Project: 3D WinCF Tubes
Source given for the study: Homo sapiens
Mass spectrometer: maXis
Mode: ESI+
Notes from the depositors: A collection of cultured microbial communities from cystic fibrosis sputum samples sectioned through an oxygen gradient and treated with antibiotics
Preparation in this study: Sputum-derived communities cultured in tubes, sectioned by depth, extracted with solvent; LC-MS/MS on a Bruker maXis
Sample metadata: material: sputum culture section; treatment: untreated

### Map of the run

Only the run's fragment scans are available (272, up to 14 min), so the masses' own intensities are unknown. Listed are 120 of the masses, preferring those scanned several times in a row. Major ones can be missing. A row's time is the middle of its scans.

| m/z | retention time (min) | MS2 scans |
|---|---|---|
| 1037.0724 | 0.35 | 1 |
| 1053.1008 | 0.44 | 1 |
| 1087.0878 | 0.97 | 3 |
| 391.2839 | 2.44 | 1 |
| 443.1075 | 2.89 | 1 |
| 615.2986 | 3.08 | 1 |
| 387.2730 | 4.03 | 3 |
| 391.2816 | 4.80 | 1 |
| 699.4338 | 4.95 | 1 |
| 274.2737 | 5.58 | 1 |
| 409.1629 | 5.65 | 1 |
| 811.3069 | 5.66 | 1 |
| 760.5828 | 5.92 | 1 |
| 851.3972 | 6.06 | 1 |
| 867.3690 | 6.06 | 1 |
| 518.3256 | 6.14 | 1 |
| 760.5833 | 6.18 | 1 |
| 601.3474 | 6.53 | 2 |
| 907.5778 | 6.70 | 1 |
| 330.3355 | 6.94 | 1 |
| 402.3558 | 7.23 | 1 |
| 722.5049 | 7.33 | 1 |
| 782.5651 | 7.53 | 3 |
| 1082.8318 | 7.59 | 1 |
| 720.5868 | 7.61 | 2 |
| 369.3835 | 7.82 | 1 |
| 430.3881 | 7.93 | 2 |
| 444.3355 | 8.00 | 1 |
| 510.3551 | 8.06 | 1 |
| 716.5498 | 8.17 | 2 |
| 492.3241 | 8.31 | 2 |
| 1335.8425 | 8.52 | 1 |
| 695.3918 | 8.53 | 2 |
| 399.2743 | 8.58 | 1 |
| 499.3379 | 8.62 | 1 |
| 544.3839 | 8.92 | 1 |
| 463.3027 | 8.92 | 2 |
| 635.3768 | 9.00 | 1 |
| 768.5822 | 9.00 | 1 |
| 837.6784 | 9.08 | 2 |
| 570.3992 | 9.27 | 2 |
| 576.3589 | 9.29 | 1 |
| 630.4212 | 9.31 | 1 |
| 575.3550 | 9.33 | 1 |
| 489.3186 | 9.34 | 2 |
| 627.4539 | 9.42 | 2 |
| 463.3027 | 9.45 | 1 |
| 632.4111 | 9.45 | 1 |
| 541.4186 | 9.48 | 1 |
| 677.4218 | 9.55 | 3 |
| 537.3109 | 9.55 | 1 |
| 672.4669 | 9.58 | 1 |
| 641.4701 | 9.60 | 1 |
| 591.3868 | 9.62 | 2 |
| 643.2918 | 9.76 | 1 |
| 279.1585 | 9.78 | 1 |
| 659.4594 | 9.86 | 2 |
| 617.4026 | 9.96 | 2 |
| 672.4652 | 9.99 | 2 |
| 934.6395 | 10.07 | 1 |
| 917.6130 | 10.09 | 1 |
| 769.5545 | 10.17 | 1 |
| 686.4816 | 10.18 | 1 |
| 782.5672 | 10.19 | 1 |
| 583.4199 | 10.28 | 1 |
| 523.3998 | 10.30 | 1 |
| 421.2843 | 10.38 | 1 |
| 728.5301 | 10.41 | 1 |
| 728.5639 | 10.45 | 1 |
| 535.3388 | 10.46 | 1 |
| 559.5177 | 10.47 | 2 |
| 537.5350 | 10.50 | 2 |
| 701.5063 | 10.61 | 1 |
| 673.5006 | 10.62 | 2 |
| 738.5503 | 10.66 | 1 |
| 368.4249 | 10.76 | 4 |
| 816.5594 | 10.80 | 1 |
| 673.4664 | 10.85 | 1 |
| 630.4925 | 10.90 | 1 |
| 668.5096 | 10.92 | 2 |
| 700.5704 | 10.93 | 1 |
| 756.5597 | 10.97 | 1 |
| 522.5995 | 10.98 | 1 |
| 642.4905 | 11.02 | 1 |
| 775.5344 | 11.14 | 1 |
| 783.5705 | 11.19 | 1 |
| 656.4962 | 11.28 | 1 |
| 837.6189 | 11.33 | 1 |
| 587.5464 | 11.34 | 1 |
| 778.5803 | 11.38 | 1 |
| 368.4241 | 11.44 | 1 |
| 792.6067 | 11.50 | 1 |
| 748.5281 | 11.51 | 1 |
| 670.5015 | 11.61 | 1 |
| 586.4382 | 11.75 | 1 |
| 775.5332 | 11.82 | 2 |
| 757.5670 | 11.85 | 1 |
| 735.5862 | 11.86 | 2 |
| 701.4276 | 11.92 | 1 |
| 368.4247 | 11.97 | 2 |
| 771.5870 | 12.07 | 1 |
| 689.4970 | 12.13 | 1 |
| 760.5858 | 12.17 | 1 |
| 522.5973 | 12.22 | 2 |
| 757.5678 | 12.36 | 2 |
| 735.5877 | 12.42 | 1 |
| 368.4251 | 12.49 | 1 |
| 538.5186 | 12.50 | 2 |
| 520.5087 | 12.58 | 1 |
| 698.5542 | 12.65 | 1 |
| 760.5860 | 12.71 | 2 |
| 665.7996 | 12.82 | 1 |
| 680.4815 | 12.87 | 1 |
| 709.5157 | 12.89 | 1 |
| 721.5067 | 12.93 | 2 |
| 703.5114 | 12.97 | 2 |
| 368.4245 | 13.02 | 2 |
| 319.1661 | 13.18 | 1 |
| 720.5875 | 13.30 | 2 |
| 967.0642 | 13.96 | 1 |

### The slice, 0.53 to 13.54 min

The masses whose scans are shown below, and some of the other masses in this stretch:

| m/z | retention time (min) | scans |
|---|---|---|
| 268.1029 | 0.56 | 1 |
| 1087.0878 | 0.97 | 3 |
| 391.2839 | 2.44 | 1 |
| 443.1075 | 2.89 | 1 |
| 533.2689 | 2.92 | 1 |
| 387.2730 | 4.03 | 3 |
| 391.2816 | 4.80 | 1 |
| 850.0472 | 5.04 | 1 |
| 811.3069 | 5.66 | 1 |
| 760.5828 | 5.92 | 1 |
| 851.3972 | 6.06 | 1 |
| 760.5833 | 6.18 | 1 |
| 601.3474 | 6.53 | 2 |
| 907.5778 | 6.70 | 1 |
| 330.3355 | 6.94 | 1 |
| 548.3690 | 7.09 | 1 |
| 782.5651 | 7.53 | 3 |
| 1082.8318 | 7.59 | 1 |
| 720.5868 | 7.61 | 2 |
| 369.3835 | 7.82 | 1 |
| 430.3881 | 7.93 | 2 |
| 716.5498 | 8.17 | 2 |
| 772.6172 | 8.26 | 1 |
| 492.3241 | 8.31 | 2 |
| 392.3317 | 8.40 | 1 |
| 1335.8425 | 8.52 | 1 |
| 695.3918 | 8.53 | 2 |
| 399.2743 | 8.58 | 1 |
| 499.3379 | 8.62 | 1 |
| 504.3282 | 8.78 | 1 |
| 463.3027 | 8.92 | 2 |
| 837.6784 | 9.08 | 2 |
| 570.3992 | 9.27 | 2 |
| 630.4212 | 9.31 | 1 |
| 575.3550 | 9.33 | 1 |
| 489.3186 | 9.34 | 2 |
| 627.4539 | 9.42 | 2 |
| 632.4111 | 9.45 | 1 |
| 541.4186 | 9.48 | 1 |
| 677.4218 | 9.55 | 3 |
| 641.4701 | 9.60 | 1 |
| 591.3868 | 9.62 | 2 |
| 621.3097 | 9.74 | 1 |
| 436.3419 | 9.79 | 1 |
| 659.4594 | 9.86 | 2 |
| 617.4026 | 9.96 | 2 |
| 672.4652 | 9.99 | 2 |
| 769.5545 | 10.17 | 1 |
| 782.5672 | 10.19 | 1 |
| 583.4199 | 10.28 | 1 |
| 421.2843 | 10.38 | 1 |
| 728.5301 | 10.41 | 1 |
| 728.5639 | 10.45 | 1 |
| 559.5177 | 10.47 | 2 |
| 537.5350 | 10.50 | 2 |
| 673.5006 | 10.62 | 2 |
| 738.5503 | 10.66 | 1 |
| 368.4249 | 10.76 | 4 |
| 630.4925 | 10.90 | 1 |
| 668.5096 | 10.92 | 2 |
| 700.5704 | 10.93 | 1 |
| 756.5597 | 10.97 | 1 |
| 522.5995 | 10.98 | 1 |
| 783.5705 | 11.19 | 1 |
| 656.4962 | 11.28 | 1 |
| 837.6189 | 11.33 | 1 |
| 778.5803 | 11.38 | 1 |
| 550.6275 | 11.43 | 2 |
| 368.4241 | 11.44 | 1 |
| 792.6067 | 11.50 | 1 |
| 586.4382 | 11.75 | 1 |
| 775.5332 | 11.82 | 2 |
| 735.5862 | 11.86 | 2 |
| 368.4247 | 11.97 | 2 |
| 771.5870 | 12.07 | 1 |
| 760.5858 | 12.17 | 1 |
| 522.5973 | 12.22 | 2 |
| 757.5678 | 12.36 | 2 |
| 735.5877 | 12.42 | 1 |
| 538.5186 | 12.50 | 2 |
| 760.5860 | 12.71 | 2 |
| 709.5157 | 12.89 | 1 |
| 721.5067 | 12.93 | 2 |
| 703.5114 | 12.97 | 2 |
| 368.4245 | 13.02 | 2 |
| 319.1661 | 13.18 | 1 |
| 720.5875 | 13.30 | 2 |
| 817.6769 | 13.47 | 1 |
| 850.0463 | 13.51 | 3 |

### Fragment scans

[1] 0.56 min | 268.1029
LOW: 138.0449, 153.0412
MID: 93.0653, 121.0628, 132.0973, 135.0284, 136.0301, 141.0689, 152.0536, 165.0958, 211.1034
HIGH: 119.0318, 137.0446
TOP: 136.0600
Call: Likely formula C10H13N5O4 ([M+H]+, ion C10H14N5O4+). Class: Purine nucleosides.
Peak formulas, by exact mass:
  93.0653 = C2H9N2O2+ (loss of C8H5N3O2)
  135.0284 = C5H3N4O+ (loss of C5H11NO3)
  137.0446 = C5H5N4O+ (loss of C5H9NO3)
  153.0412 = C5H5N4O2+ (loss of C5H9NO2)
Possible structures for C10H13N5O4 [M+H]+ (probability):
  32% Adenosine, Nc1ncnc2c1ncn2C1OC(CO)C(O)C1O
  68% other

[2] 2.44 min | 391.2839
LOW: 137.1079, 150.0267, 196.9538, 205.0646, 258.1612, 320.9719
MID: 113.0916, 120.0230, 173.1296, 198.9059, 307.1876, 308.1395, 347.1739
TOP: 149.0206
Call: Likely formula C24H38O4 ([M+H]+, ion C24H39O4+). Some main peaks are unassigned, so the spectrum may be mixed.

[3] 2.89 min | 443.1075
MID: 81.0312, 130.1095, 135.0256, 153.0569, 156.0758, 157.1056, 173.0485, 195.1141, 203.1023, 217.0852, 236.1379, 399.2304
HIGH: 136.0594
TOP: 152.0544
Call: Formula: undetermined. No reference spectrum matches.

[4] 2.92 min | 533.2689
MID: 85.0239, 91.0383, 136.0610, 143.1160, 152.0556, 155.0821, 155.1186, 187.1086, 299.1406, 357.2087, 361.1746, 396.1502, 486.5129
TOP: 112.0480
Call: By mass alone: 155.1186 C8H15N2O+, 91.0383 C3H7O3+. Formula: undetermined. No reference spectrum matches.

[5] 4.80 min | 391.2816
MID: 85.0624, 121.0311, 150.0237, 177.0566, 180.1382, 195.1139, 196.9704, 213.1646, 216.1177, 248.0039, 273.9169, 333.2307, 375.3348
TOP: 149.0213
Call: Best ion formula, uncertain: C24H39O4+. This scan alone may not settle the call. Some main peaks are unassigned, so the spectrum may be mixed.

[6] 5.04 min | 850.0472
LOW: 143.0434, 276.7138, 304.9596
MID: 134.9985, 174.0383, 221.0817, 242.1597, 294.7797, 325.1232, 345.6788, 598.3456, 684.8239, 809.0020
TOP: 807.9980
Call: Losses from the precursor: C3H6 to 807.9980. By mass alone: 143.0434 C5H7N2O3+. Formula: undetermined. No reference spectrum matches.

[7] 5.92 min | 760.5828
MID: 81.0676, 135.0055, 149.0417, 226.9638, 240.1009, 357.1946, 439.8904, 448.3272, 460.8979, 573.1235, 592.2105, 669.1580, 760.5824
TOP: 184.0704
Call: Best ion formula, uncertain: C42H83NO8P+.

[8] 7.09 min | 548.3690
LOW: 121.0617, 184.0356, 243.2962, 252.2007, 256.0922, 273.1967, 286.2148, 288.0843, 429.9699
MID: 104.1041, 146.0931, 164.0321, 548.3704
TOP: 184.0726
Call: Probably LPC 20:2, C28H54NO7P, as [M+H]+.
Peak formulas, by exact mass:
  184.0356 = C4H11NO5P+
  184.0726 = C5H15NO4P+
  256.0922 = C8H19NO6P+
  286.2148 = C19H28NO+
  548.3704 = precursor

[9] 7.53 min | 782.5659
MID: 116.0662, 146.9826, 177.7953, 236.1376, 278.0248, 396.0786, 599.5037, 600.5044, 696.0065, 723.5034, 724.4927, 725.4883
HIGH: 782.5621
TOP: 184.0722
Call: A weak lead: PC 36:4, C44H80NO8P, [M+H]+.
Peak formulas, by exact mass:
  146.9826 = C4H4O4P+
  184.0722 = C5H15NO4P+
  599.5037 = C39H67O4+ (loss of C5H14NO4P)
  600.5044 = C35H71NO4P+ (loss of C9H10O4)
  724.4927 = C40H71NO8P+ (loss of C4H10)
  782.5621 = precursor

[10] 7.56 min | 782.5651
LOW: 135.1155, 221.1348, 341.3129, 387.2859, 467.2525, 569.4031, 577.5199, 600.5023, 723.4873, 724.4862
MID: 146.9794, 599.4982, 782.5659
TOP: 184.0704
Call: Best ion formula, uncertain: C44H81NO8P+.

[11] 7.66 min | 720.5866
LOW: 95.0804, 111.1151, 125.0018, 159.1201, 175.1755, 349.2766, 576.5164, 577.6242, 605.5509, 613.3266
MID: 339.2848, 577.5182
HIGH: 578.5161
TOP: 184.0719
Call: ether phosphatidylcholine; PC O-32:0; C40H82NO7P; [M+H]+.
Peak formulas, by exact mass:
  111.1151 = C8H15+
  184.0719 = C5H15NO4P+
  577.5182 = C37H69O4+
  605.5509 = C39H73O4+

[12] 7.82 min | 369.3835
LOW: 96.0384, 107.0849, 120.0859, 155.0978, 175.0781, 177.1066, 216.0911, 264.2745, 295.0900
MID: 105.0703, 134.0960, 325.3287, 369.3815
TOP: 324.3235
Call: Likely formula C23H48N2O ([M+H]+, ion C23H49N2O+).
Peak formulas, by exact mass:
  105.0703 = C8H9+
  107.0849 = C8H11+
  324.3235 = C21H42NO+ (loss of C2H7N)
  369.3815 = precursor
Possible structures for C23H48N2O [M+H]+ (probability):
  46% Stearamidopropyl dimethylamine, CCCCCCCCCCCCCCCCCC(=O)NCCCN(C)C
  8% N-[3-(dimethylamino)propyl]-16-methylheptadecanamide, CC(C)CCCCCCCCCCCCCCC(=O)NCCCN(C)C
  46% other

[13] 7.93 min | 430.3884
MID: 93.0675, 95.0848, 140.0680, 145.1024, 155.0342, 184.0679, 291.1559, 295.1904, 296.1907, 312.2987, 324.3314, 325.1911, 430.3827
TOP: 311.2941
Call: Best ion formula, uncertain: C25H52NO4+. Some main peaks are unassigned, so the spectrum may be mixed.

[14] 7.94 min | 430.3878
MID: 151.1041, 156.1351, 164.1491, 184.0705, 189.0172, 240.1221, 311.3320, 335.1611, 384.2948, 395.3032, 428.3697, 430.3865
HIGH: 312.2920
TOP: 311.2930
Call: Best ion formula, uncertain: C25H52NO4+.

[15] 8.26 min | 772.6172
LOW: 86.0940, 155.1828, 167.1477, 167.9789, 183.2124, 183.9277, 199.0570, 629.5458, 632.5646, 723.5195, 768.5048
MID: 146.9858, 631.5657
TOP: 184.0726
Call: Probably PC O-36:2, C44H86NO7P, as [M+H]+.
Peak formulas, by exact mass:
  184.0726 = C5H15NO4P+
  629.5458 = C41H73O4+
  631.5657 = C41H75O4+

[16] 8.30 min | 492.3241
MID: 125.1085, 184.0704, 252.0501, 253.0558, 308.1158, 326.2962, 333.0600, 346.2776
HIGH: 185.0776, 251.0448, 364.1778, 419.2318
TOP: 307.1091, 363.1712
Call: Best ion formula, uncertain: C28H47NO4P+. Another ion of the same compound would help confirm this.
Peak formulas, by exact mass:
  251.0448 = C12H12O4P+
  307.1091 = C16H20O4P+ (loss of C12H27N)
  363.1712 = C20H28O4P+ (loss of C8H19N)
  419.2318 = C24H36O4P+ (loss of C4H11N)

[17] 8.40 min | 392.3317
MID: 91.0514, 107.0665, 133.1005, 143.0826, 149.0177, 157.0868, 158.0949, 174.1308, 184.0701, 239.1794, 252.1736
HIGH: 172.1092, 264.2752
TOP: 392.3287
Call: By mass alone: 133.1005 C10H13+. Formula: undetermined. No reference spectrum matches.

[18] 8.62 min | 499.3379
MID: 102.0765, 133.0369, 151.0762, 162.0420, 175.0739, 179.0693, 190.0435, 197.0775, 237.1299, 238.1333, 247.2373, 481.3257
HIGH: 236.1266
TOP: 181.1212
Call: Losses from the precursor: H2O to 481.3257. Formula: undetermined. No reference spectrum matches.

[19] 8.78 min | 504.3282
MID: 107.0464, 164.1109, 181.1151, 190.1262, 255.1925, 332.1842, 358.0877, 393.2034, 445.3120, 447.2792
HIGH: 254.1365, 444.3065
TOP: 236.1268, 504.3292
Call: Losses from the precursor: C2H4O2 to 444.3065. Formula: undetermined. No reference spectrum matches.

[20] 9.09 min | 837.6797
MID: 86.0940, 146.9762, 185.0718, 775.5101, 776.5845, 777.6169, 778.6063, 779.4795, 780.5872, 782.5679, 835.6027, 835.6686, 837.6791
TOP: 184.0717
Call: Losses from the precursor: C3H9N to 778.6063. Formula: undetermined. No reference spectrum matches.

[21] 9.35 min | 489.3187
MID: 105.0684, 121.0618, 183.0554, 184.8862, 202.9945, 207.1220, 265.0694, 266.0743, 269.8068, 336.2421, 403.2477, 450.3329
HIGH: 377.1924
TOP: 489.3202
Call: Best ion formula, uncertain: C27H46NaO6+. Another ion of the same compound would help confirm this.

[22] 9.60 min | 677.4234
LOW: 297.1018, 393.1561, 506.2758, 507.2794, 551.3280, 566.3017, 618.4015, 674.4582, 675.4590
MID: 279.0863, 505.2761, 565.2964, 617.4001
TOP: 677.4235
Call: Losses from the precursor: C2H4O2 to 617.4001. Formula: undetermined. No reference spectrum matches.

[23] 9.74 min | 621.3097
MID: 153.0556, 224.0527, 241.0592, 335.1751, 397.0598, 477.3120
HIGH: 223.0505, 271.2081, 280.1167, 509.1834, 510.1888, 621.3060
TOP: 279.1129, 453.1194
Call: Likely formula C33H50O7P2 ([M+H]+, ion C33H51O7P2+). This scan alone may not settle the call.
Peak formulas, by exact mass:
  397.0598 = C17H19O7P2+
  453.1194 = C21H27O7P2+ (loss of C12H24)
  477.3120 = C28H46O4P+ (loss of C5H5O3P)
  509.1834 = C25H35O7P2+ (loss of C8H16)
  621.3060 = precursor
Possible structures for C33H50O7P2 [M+H]+ (probability):
  40% CC(C)(C)c1ccc(OP2OCC3(CO2)COP(=O)(Oc2ccc(C(C)(C)C)cc2C(C)(C)C)OC3)c(C(C)(C)C)c1
  60% other

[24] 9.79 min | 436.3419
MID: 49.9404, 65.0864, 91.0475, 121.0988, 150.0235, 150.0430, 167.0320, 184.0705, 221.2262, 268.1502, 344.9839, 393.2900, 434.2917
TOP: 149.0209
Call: Best ion formula, uncertain: C26H46NO4+. Some main peaks are unassigned, so the spectrum may be mixed.

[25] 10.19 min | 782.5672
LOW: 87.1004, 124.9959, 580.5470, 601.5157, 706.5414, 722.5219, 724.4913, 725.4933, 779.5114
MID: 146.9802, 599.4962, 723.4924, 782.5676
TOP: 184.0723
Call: Composition C42H82NNaO8P+; not identified further. Class: Glycerophospholipids.
Peak formulas, by exact mass:
  146.9802 = C2H5NaO4P+
  580.5470 = C40H70NO+
  723.4924 = C39H73NaO8P+ (loss of C3H9N)
  724.4913 = C38H72NNaO8P+ (loss of C4H10)
  782.5676 = precursor

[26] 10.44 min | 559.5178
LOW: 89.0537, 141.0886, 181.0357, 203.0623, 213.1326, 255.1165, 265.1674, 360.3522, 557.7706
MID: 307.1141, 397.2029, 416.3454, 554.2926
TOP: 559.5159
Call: Best ion formula, uncertain: C34H68N2NaO2+. Another ion of the same compound would help confirm this.

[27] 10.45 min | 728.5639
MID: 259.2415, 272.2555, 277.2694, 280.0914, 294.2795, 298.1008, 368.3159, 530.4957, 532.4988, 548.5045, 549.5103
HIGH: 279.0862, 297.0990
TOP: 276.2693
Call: Likely formula C41H77NO9 ([M+H]+, ion C41H78NO9+). Class: Sphingolipids.
Peak formulas, by exact mass:
  259.2415 = C19H31+
  272.2555 = C16H34NO2+
  276.2693 = C19H34N+
  279.0862 = C14H15O6+
  294.2795 = C19H36NO+
  368.3159 = C22H42NO3+
  530.4957 = C35H64NO2+ (loss of C6H14O7)
  548.5045 = C35H66NO3+ (loss of C6H12O6)

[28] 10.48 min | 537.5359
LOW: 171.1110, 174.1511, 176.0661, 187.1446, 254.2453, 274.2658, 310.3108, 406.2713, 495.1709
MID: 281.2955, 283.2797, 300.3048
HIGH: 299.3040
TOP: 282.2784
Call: Likely formula C34H68N2O2 ([M+H]+, ion C34H69N2O2+). Class: Fatty Acyls.
Peak formulas, by exact mass:
  171.1110 = C8H15N2O2+
  187.1446 = C9H19N2O2+
  254.2453 = C16H32NO+
  281.2955 = C18H37N2+
  282.2784 = C18H36NO+
  299.3040 = C18H39N2O+
  310.3108 = C20H40NO+
Possible structures for C34H68N2O2 [M+H]+ (probability):
  38% N-[2-(hexadecanoylamino)ethyl]hexadecanamide, CCCCCCCCCCCCCCCC(=O)NCCNC(=O)CCCCCCCCCCCCCCC
  4% 2-hexyl-N-[2-(2-hexyldecanoylamino)ethyl]decanamide, CCCCCCCCC(CCCCCC)C(=O)NCCNC(=O)C(CCCCCC)CCCCCCCC
  58% other

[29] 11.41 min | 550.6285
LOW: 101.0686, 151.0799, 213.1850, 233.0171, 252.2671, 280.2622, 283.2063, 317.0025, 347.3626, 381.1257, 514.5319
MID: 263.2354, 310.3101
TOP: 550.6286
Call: Best ion formula, uncertain: C38H80N+.

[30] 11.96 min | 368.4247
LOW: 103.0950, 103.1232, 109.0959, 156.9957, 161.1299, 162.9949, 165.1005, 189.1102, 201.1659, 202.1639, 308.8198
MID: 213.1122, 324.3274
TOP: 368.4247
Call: Best ion formula, uncertain: C25H54N+.

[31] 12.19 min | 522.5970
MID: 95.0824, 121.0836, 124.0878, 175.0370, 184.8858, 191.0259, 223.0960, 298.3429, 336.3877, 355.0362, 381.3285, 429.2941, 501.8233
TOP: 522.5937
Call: Best ion formula, uncertain: C36H76N+. Some main peaks are unassigned, so the spectrum may be mixed.

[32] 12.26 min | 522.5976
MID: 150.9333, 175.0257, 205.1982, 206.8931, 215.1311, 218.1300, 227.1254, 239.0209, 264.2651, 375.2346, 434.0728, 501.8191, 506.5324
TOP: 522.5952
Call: Best ion formula, uncertain: C36H76N+. Some main peaks are unassigned, so the spectrum may be mixed.

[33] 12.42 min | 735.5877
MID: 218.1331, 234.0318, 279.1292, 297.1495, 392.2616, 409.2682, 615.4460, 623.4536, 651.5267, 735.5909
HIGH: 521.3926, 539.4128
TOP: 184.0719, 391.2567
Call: Formula: undetermined. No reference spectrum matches.

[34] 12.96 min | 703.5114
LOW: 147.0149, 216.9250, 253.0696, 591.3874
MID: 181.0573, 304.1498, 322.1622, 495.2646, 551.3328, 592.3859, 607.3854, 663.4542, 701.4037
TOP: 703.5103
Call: Formula: undetermined. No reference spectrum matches.

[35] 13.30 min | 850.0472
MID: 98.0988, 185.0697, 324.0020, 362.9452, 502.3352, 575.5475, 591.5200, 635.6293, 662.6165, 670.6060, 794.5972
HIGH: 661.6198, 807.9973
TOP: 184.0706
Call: Losses from the precursor: C3H6 to 807.9973. Formula: undetermined. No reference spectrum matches.

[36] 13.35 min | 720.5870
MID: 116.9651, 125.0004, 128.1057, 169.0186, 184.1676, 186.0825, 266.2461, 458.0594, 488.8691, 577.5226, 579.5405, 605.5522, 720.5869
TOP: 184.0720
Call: [M+H]+ of PC O-32:0, C40H82NO7P (rule-based lipid annotation).
Peak formulas, by exact mass:
  125.0004 = C2H6O4P+
  128.1057 = C7H14NO+
  184.0720 = C5H15NO4P+
  184.1676 = C11H22NO+
  266.2461 = C17H32NO+
  605.5522 = C39H73O4+
  720.5869 = precursor

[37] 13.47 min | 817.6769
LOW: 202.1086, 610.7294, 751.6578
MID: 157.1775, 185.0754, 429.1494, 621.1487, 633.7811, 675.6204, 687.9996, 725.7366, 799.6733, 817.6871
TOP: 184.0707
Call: A weak lead: PC O-38:2, C46H90NO7P, [M+NH4]+.

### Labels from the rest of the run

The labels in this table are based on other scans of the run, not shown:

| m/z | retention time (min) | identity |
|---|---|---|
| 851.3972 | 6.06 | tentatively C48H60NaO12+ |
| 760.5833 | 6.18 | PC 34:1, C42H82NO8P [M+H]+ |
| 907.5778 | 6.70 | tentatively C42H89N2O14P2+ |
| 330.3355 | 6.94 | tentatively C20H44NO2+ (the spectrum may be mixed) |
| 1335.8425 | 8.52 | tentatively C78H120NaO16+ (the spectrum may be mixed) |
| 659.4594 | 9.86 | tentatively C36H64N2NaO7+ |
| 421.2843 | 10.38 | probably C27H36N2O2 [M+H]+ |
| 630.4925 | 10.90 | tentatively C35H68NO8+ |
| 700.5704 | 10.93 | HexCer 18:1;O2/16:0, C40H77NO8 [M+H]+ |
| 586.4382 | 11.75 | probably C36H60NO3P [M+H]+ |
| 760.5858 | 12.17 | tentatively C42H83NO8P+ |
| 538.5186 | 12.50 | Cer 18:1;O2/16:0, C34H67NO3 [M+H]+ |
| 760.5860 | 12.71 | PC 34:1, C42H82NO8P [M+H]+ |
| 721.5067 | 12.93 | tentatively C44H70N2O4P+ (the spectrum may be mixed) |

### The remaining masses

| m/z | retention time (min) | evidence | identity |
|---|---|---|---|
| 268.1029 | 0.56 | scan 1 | probably C10H13N5O4 [M+H]+ |
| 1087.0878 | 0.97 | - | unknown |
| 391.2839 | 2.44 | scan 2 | probably C24H38O4 [M+H]+ (the spectrum may be mixed) |
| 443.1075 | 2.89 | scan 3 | unknown |
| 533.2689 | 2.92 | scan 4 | unknown |
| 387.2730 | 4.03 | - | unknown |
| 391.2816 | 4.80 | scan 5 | tentatively C24H39O4+ (the spectrum may be mixed) |
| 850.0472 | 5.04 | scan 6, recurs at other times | unknown (perhaps background, or a peak's tail) |
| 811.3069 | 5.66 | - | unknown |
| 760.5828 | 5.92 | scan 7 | tentatively C42H83NO8P+ |
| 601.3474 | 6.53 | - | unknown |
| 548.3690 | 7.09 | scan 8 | likely LPC 20:2, C28H54NO7P [M+H]+ |
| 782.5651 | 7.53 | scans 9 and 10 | tentatively PC 36:4, C44H80NO8P [M+H]+ |
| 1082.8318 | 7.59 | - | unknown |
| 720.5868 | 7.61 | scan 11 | PC O-32:0, C40H82NO7P [M+H]+ |
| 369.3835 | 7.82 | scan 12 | probably C23H48N2O [M+H]+ |
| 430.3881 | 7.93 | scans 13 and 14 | tentatively C25H52NO4+ (the spectrum may be mixed) |
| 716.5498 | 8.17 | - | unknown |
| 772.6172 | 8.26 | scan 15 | likely PC O-36:2, C44H86NO7P [M+H]+ |
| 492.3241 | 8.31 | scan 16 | tentatively C28H47NO4P+ |
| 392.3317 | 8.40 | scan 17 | unknown |
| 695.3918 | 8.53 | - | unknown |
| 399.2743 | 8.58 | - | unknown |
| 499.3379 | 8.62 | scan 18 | unknown |
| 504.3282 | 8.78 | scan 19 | unknown |
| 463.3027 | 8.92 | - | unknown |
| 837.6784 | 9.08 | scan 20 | unknown |
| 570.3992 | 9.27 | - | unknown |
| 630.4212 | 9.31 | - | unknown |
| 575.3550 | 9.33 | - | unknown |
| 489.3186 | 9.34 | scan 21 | tentatively C27H46NaO6+ |
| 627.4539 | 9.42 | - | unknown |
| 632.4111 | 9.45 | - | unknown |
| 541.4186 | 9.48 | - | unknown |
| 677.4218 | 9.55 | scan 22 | unknown |
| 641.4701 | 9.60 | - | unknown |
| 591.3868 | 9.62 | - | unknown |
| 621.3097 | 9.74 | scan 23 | probably C33H50O7P2 [M+H]+ |
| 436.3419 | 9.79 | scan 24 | tentatively C26H46NO4+ (the spectrum may be mixed) |
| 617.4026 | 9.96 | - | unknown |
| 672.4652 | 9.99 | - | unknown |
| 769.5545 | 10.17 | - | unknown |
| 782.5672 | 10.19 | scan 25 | C42H82NNaO8P+ |
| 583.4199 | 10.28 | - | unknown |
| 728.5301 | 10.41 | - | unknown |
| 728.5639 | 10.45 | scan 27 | probably C41H77NO9 [M+H]+ |
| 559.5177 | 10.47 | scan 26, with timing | probably [M+Na]+ of the molecule that gives 537.5350 (C34H68N2O2) |
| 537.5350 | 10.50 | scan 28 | probably C34H68N2O2 [M+H]+ |
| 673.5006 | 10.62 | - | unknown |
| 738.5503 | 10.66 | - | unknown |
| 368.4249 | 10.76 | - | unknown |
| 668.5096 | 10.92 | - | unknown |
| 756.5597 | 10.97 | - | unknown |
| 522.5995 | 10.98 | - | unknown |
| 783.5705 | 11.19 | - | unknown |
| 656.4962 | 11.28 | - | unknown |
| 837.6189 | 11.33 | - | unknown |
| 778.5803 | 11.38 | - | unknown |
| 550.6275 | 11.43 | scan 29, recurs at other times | tentatively C38H80N+ (perhaps background, or a peak's tail) |
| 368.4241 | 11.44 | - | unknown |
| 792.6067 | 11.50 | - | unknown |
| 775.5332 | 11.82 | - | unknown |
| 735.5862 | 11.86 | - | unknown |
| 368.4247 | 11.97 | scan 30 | tentatively C25H54N+ |
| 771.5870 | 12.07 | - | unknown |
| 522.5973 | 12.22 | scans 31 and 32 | tentatively C36H76N+ (the spectrum may be mixed) |
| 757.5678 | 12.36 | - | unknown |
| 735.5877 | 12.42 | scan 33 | unknown |
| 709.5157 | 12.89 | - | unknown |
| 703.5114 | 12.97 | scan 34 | unknown |
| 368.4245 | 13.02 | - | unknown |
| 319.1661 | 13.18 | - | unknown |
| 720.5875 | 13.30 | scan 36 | PC O-32:0, C40H82NO7P [M+H]+ |
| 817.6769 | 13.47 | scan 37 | tentatively PC O-38:2, C46H90NO7P [M+NH4]+ |
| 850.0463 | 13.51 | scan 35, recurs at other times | unknown (perhaps background, or a peak's tail) |

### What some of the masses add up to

- At 10.50 min, 2 masses probably come from one molecule, C34H68N2O2: 537.5350 [M+H]+ and 559.5177 [M+Na]+.